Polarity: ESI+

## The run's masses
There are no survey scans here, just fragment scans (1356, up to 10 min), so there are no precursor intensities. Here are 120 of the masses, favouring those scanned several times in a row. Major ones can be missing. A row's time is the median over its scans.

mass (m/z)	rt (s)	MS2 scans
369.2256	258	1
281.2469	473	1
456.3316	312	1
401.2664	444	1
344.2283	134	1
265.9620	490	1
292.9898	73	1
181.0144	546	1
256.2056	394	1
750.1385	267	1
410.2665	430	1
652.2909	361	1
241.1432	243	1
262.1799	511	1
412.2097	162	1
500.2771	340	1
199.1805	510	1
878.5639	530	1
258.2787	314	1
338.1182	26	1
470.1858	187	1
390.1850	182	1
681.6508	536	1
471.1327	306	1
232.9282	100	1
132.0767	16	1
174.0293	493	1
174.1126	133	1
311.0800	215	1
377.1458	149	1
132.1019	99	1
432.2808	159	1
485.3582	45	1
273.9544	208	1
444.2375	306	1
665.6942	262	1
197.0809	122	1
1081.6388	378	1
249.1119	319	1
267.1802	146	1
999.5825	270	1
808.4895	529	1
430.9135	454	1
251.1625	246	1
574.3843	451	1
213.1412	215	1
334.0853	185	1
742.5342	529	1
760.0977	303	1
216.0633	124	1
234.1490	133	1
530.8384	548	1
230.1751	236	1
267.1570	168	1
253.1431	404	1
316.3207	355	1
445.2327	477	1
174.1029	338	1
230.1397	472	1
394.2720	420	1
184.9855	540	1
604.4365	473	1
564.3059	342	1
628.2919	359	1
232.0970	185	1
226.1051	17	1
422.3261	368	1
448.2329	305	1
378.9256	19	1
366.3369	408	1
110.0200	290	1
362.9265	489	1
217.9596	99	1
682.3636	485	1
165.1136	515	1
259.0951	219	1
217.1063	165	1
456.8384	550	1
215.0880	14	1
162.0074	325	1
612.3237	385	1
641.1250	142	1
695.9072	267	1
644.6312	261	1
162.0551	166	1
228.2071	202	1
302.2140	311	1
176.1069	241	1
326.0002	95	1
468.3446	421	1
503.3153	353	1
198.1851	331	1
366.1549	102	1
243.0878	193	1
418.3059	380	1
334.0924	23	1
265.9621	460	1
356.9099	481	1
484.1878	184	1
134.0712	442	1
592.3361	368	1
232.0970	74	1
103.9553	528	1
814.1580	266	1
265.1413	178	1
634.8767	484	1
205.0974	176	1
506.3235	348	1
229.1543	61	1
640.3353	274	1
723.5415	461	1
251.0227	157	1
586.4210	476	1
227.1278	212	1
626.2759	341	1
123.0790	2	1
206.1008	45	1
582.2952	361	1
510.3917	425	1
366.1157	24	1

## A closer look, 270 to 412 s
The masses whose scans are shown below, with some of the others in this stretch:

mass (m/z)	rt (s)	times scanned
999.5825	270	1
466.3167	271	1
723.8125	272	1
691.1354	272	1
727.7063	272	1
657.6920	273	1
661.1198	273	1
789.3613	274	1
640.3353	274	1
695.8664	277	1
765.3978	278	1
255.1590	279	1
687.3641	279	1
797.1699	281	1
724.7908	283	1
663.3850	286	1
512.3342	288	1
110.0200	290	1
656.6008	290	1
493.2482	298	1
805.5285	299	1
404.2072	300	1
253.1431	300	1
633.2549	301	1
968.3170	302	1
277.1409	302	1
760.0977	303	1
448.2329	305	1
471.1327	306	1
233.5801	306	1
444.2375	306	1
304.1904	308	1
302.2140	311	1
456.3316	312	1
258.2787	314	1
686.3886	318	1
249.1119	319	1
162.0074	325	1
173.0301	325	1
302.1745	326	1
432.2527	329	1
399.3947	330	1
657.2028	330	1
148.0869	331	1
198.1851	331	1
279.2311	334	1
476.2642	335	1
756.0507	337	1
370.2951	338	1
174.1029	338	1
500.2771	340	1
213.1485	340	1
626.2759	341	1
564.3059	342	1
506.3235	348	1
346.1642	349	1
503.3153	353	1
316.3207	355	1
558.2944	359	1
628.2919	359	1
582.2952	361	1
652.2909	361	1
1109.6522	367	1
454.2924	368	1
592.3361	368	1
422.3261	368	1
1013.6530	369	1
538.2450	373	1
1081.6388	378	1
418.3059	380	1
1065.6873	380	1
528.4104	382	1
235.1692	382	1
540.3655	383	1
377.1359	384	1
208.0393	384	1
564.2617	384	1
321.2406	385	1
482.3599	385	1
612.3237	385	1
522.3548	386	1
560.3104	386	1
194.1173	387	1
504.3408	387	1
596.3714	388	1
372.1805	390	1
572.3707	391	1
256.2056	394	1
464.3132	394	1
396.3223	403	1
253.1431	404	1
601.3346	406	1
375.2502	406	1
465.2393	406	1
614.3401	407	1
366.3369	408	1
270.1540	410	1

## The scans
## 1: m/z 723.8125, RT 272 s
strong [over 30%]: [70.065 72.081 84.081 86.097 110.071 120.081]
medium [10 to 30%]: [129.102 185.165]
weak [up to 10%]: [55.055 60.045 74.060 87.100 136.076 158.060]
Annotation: By mass alone: 120.081 C8H10N+, 110.071 C5H8N3+, 86.097 C5H12N+, 72.081 C4H10N+, 70.065 C4H8N+. Often a marker: 120.081 (phenylalanine immonium), 110.071 (histidine immonium), 86.097 (leucine or isoleucine immonium); isomers are possible. Formula: undetermined. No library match.

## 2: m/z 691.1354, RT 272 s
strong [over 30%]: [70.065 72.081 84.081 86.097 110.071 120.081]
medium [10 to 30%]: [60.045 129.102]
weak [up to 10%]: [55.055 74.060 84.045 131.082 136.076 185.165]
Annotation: By mass alone: 120.081 C8H10N+, 110.071 C5H8N3+, 86.097 C5H12N+, 72.081 C4H10N+, 70.065 C4H8N+. Often a marker: 120.081 (phenylalanine immonium), 110.071 (histidine immonium), 86.097 (leucine or isoleucine immonium); isomers are possible. Formula: undetermined. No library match.

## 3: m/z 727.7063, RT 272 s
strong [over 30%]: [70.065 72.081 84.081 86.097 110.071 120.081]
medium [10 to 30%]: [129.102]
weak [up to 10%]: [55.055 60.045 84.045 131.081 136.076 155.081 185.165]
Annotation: By mass alone: 110.071 C5H8N3+, 86.097 C5H12N+, 84.081 C5H10N+, 72.081 C4H10N+, 70.065 C4H8N+. Often a marker: 110.071 (histidine immonium), 86.097 (leucine or isoleucine immonium), 84.081 (lysine or pipecolate immonium); isomers are possible. Formula: undetermined. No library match.

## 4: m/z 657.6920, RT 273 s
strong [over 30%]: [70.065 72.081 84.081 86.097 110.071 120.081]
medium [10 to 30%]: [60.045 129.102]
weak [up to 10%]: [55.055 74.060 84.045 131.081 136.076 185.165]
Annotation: By mass alone: 120.081 C8H10N+, 110.071 C5H8N3+, 86.097 C5H12N+, 72.081 C4H10N+, 70.065 C4H8N+. Often a marker: 120.081 (phenylalanine immonium), 110.071 (histidine immonium), 86.097 (leucine or isoleucine immonium); isomers are possible. Formula: undetermined. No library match.

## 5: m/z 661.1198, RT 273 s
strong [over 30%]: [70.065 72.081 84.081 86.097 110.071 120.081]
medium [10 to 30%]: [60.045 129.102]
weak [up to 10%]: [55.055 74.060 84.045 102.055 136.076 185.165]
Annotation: By mass alone: 120.081 C8H10N+, 110.071 C5H8N3+, 86.097 C5H12N+, 72.081 C4H10N+, 70.065 C4H8N+. Often a marker: 120.081 (phenylalanine immonium), 110.071 (histidine immonium), 86.097 (leucine or isoleucine immonium); isomers are possible. Formula: undetermined. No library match.

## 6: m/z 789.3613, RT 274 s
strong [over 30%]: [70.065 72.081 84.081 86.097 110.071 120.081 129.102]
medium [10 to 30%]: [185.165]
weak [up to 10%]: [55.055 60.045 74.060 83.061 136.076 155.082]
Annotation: By mass alone: 110.071 C5H8N3+, 86.097 C5H12N+, 84.081 C5H10N+, 72.081 C4H10N+, 70.065 C4H8N+. Often a marker: 110.071 (histidine immonium), 86.097 (leucine or isoleucine immonium), 84.081 (lysine or pipecolate immonium); isomers are possible. Formula: undetermined. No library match.

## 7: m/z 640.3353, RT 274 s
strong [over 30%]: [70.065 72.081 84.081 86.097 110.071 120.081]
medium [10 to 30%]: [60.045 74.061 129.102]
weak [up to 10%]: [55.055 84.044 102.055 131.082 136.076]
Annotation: By mass alone: 120.081 C8H10N+, 110.071 C5H8N3+, 86.097 C5H12N+, 72.081 C4H10N+, 70.065 C4H8N+. Often a marker: 120.081 (phenylalanine immonium), 110.071 (histidine immonium), 86.097 (leucine or isoleucine immonium); isomers are possible. Formula: undetermined. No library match.

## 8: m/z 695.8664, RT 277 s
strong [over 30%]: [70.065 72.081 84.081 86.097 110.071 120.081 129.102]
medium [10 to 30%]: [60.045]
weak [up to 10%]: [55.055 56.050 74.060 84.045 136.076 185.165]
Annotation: By mass alone: 120.081 C8H10N+, 110.071 C5H8N3+, 86.097 C5H12N+, 72.081 C4H10N+, 70.065 C4H8N+. Often a marker: 120.081 (phenylalanine immonium), 110.071 (histidine immonium), 86.097 (leucine or isoleucine immonium); isomers are possible. Formula: undetermined. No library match.

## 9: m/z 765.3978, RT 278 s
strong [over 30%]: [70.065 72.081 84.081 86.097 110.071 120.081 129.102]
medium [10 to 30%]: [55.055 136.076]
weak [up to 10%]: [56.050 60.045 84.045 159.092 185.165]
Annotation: By mass alone: 110.071 C5H8N3+, 86.097 C5H12N+, 84.081 C5H10N+, 72.081 C4H10N+, 70.065 C4H8N+. Often a marker: 110.071 (histidine immonium), 86.097 (leucine or isoleucine immonium), 84.081 (lysine or pipecolate immonium); isomers are possible. Formula: undetermined. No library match.

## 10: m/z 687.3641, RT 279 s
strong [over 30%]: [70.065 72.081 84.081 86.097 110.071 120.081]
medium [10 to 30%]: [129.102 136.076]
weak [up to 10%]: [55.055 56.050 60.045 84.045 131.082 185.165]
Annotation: By mass alone: 120.081 C8H10N+, 110.071 C5H8N3+, 86.097 C5H12N+, 72.081 C4H10N+, 70.065 C4H8N+. Often a marker: 120.081 (phenylalanine immonium), 110.071 (histidine immonium), 86.097 (leucine or isoleucine immonium); isomers are possible. Formula: undetermined. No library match.

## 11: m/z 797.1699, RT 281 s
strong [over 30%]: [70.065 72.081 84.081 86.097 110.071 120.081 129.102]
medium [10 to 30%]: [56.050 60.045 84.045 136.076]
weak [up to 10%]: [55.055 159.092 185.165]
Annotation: By mass alone: 120.081 C8H10N+, 110.071 C5H8N3+, 86.097 C5H12N+, 72.081 C4H10N+, 70.065 C4H8N+. Often a marker: 120.081 (phenylalanine immonium), 110.071 (histidine immonium), 86.097 (leucine or isoleucine immonium); isomers are possible. Formula: undetermined. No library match.

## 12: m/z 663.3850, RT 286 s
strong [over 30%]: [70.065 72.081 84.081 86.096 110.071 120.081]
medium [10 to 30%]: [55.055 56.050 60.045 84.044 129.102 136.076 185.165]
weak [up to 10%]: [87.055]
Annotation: By mass alone: 120.081 C8H10N+, 110.071 C5H8N3+, 86.096 C5H12N+, 72.081 C4H10N+, 70.065 C4H8N+. Often a marker: 120.081 (phenylalanine immonium), 110.071 (histidine immonium), 86.096 (leucine or isoleucine immonium); isomers are possible. Formula: undetermined. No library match.

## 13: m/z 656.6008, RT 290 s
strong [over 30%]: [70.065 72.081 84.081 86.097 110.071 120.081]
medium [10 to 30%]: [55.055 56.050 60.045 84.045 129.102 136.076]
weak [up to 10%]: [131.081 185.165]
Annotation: By mass alone: 120.081 C8H10N+, 110.071 C5H8N3+, 86.097 C5H12N+, 72.081 C4H10N+, 70.065 C4H8N+. Often a marker: 120.081 (phenylalanine immonium), 110.071 (histidine immonium), 86.097 (leucine or isoleucine immonium); isomers are possible. Formula: undetermined. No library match.

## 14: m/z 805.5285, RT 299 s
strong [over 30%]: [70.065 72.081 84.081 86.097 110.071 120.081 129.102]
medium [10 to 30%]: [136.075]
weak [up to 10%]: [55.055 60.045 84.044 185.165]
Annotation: By mass alone: 110.071 C5H8N3+, 86.097 C5H12N+, 84.081 C5H10N+, 72.081 C4H10N+, 70.065 C4H8N+. Often a marker: 110.071 (histidine immonium), 86.097 (leucine or isoleucine immonium), 84.081 (lysine or pipecolate immonium); isomers are possible. Formula: undetermined. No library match.

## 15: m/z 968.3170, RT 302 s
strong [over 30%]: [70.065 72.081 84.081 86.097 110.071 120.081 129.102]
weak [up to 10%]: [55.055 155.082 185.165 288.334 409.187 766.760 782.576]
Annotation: By mass alone: 120.081 C8H10N+, 110.071 C5H8N3+, 86.097 C5H12N+, 84.081 C5H10N+, 72.081 C4H10N+. Often a marker: 120.081 (phenylalanine immonium), 110.071 (histidine immonium), 86.097 (leucine or isoleucine immonium); isomers are possible. Formula: undetermined. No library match.

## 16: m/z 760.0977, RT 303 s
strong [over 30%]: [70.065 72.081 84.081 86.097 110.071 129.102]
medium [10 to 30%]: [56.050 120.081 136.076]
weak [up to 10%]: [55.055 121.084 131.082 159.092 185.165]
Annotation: By mass alone: 110.071 C5H8N3+, 86.097 C5H12N+, 84.081 C5H10N+, 72.081 C4H10N+, 70.065 C4H8N+. Often a marker: 110.071 (histidine immonium), 86.097 (leucine or isoleucine immonium), 84.081 (lysine or pipecolate immonium); isomers are possible. Formula: undetermined. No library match.

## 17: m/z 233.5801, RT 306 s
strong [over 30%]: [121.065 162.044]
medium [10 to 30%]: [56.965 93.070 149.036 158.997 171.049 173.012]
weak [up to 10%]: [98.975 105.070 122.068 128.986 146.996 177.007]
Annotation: Formula: undetermined. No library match.

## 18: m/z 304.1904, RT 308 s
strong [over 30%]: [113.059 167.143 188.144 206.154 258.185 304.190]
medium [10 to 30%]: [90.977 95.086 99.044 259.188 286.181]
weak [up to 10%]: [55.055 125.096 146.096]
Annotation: Assigned product ions: 286.181 C18H24NO2+, 258.185 C17H24NO+, 206.154 C13H20NO+, 188.144 C13H18N+, 167.143 C11H19O+, 113.059 C6H9O2+. Composition C18H26NO3+; not identified further. Confidence 0.98.

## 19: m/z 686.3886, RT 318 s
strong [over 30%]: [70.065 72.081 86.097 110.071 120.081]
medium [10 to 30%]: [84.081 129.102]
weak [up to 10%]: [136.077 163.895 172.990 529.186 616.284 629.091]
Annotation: By mass alone: 120.081 C8H10N+, 110.071 C5H8N3+, 86.097 C5H12N+, 72.081 C4H10N+, 70.065 C4H8N+. Often a marker: 120.081 (phenylalanine immonium), 110.071 (histidine immonium), 86.097 (leucine or isoleucine immonium); isomers are possible. Formula: undetermined. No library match.

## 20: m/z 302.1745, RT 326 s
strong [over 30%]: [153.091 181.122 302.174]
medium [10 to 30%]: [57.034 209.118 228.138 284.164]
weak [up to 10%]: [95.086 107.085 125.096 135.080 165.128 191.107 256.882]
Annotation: Composition C18H24NO3+; not identified further. Confidence 0.99.

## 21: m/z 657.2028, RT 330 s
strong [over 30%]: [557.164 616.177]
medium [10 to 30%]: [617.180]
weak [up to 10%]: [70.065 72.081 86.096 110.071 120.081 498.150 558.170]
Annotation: By mass alone: 86.096 C5H12N+, 72.081 C4H10N+, 70.065 C4H8N+. Formula: undetermined. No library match.

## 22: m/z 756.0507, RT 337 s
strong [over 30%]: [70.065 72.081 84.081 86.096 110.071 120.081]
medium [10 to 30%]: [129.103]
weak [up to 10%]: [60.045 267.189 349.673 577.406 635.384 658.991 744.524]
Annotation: By mass alone: 110.071 C5H8N3+, 86.096 C5H12N+, 84.081 C5H10N+, 72.081 C4H10N+, 70.065 C4H8N+. Often a marker: 110.071 (histidine immonium), 86.096 (leucine or isoleucine immonium), 84.081 (lysine or pipecolate immonium); isomers are possible. Formula: undetermined. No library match.

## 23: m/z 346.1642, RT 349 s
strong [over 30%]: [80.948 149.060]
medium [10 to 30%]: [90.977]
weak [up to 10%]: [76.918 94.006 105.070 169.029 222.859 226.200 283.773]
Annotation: Ion C19H24NO5+, likely [M+NH4]+ of C19H20O5; structure open. Confidence 0.92.
Structure candidates for C19H20O5 [M+NH4]+, most likely first:
- 3-(2-benzoyloxyethoxy)propyl benzoate, O=C(OCCCOCCOC(=O)c1ccccc1)c1ccccc1 (29%)
- 2-(2-benzoyloxypropoxy)ethyl benzoate, CC(COCCOC(=O)c1ccccc1)OC(=O)c1ccccc1 (20%)
- 2-(1-benzoyloxypropan-2-yloxy)ethyl benzoate, CC(COC(=O)c1ccccc1)OCCOC(=O)c1ccccc1 (6%)
- none of these (45%)

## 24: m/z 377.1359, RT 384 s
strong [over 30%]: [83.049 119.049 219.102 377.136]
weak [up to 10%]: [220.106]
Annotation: Fragment formulas: 219.102 C13H15O3+, 119.049 C8H7O+. Ion formula probably C21H22NaO5+. Confidence 0.59. Likely class: Benzene and substituted derivatives.

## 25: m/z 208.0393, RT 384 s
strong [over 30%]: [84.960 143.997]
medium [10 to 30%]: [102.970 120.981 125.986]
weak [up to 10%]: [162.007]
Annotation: Likely calcium adduct ion: CaC7H10N3O2+. Confidence 0.80.

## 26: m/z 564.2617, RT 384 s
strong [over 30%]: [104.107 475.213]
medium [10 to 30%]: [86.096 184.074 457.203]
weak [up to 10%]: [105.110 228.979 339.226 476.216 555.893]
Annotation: By mass alone: 104.107 C5H14NO+, 86.096 C5H12N+. Often a marker: 104.107 (choline); isomers are possible. Formula: undetermined. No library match.

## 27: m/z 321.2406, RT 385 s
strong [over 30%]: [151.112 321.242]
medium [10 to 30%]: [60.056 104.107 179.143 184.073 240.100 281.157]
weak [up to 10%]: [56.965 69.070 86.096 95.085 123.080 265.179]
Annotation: Neutral losses: C4H8 to 265.179. By mass alone: 123.080 C8H11O+, 104.107 C5H14NO+, 95.085 C7H11+, 86.096 C5H12N+, 69.070 C5H9+. Often a marker: 104.107 (choline); isomers are possible. Formula: undetermined. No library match.

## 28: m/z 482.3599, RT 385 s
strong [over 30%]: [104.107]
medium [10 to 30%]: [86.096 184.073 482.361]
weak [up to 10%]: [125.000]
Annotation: Diagnostic: 184.073 phosphocholine head group, 104.107 choline. Lipid LPC O-16:0 (C24H52NO6P, [M+H]+), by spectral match. Class: ether lysophosphatidylcholine.

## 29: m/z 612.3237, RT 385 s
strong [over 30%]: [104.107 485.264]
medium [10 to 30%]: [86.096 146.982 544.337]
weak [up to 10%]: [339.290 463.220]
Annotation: By mass alone: 104.107 C5H14NO+, 86.096 C5H12N+. Often a marker: 104.107 (choline); isomers are possible. Formula: undetermined. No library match.

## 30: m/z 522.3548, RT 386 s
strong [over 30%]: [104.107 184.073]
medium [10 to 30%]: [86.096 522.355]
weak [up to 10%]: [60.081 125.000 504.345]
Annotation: Level 3: LPC 18:1 | C26H52NO7P | [M+H]+.

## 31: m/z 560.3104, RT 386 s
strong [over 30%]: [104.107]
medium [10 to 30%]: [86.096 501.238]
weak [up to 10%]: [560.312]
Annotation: Appears at about the same time as scan 30, and the two masses fit one molecule, C26H52NO7P, as [M+H]+ there and [M+K]+ here. Neutral losses: C3H9N to 501.238. Likely the lipid LPC 18:1 (C26H52NO7P, [M+K]+). Confidence 0.89.

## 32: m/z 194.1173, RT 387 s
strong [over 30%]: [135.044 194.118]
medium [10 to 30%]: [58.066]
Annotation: Neutral losses: C3H9N to 135.044. Fragments: 135.044 C8H7O2+, 58.066 C3H8N+. Tentatively (4-carboxyphenyl)methyl-trimethylazanium, C[N+](C)(C)Cc1ccc(C(=O)O)cc1 (C11H16NO2, [M]+). Confidence 0.58.
Structure candidates for C11H16NO2 [M]+, most likely first:
- (4-carboxyphenyl)methyl-trimethylazanium, C[N+](C)(C)Cc1ccc(C(=O)O)cc1 (58%)
- (3-carboxyphenyl)methyl-trimethylazanium, C[N+](C)(C)Cc1cccc(C(=O)O)c1 (6%)
- none of these (36%)

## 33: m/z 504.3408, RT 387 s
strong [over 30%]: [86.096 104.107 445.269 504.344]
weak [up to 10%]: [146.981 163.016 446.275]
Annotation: Appears at about the same time as scan 28, and the two masses fit one molecule, C24H52NO6P, as [M+H]+ there and [M+Na]+ here. Neutral losses: C3H9N to 445.269. A weak lead: LPC O-16:0, C24H52NO6P, [M+Na]+. Confidence 0.64.

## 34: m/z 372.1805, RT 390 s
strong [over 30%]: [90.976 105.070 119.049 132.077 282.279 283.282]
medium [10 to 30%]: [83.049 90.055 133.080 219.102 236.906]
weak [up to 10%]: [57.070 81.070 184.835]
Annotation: Composition C21H26NO5+; not identified further. This scan alone may not settle the call.

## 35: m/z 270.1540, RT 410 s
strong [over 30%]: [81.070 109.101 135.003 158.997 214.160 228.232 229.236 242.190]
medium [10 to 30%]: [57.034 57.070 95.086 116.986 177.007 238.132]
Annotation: By mass alone: 109.101 C8H13+, 95.086 C7H11+, 81.070 C6H9+, 57.070 C4H9+, 57.034 C3H5O+. Formula: undetermined. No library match.

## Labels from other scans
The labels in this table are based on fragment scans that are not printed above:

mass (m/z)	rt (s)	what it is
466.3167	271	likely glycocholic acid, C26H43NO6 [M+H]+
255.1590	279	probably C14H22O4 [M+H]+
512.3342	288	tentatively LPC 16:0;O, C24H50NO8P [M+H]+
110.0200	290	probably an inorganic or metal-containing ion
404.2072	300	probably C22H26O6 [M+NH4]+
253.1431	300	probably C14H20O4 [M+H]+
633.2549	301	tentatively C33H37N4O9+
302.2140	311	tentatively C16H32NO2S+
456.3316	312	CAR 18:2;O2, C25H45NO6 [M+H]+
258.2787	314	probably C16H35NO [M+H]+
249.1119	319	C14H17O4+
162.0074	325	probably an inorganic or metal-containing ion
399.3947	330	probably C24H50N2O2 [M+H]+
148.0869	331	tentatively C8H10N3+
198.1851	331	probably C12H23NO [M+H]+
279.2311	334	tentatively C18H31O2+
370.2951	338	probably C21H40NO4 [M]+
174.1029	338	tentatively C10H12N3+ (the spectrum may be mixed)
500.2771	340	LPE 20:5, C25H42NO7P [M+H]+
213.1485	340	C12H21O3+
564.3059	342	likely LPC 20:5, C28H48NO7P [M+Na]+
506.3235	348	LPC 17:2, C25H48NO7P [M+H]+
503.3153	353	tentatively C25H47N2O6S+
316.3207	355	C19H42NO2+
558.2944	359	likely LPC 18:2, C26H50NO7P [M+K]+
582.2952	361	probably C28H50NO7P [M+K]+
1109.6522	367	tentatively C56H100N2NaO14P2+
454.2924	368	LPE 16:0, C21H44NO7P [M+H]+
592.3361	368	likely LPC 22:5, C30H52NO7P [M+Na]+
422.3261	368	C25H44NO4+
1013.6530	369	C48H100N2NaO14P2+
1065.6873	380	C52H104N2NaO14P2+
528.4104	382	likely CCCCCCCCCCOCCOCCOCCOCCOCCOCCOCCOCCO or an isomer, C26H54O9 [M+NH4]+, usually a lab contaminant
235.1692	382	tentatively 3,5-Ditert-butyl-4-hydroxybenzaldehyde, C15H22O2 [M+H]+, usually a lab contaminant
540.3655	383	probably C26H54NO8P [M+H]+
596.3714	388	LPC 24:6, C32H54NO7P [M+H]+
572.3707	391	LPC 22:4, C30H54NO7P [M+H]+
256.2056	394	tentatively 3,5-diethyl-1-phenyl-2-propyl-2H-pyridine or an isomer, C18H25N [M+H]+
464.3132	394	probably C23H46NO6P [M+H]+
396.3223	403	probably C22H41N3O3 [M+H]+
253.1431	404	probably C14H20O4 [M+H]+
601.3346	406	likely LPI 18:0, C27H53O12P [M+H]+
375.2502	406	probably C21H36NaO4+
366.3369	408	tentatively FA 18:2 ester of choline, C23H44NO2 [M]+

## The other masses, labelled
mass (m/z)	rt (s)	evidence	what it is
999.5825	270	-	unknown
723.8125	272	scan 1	unknown
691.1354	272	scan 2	unknown
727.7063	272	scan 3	unknown
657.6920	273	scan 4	unknown
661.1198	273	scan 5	unknown
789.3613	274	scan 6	unknown
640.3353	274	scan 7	unknown
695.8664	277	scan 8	unknown
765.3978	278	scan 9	unknown
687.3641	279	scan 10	unknown
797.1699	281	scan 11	unknown
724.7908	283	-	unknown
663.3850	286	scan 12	unknown
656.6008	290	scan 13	unknown
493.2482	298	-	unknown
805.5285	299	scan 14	unknown
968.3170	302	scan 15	unknown
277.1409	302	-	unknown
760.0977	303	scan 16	unknown
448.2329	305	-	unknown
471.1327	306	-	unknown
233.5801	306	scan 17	unknown
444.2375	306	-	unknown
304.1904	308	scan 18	C18H26NO3+
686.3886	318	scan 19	unknown
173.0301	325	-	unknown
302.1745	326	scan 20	C18H24NO3+
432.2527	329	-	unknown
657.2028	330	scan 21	unknown
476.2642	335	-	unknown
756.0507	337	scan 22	unknown
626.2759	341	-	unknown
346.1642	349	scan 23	probably C19H20O5 [M+NH4]+
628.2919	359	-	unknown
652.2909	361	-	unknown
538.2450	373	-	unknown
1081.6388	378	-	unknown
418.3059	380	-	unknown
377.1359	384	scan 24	tentatively C21H22NaO5+
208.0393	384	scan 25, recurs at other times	probably a calcium adduct ion (perhaps background, or a peak's tail)
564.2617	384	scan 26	unknown
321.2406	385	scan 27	unknown
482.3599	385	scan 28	putatively LPC O-16:0, C24H52NO6P [M+H]+
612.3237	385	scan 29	unknown
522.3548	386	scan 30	LPC 18:1, C26H52NO7P [M+H]+
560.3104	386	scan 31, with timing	probably [M+K]+ of the molecule that gives 522.3548 (LPC 18:1)
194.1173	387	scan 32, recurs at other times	tentatively (4-carboxyphenyl)methyl-trimethylazanium, C11H16NO2 [M]+, usually a lab contaminant (perhaps background, or a peak's tail)
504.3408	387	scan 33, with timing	probably [M+Na]+ of the molecule that gives 482.3599 (putatively LPC O-16:0)
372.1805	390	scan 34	probably C21H26NO5+
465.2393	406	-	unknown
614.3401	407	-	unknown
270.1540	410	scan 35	unknown

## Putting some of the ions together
- At 385 s, 2 masses probably come from one molecule, putatively LPC O-16:0 (C24H52NO6P): 482.3599 [M+H]+ and 504.3408 [M+Na]+.
- At 386 s, 2 masses probably come from one molecule, LPC 18:1 (C26H52NO7P): 522.3548 [M+H]+ and 560.3104 [M+K]+.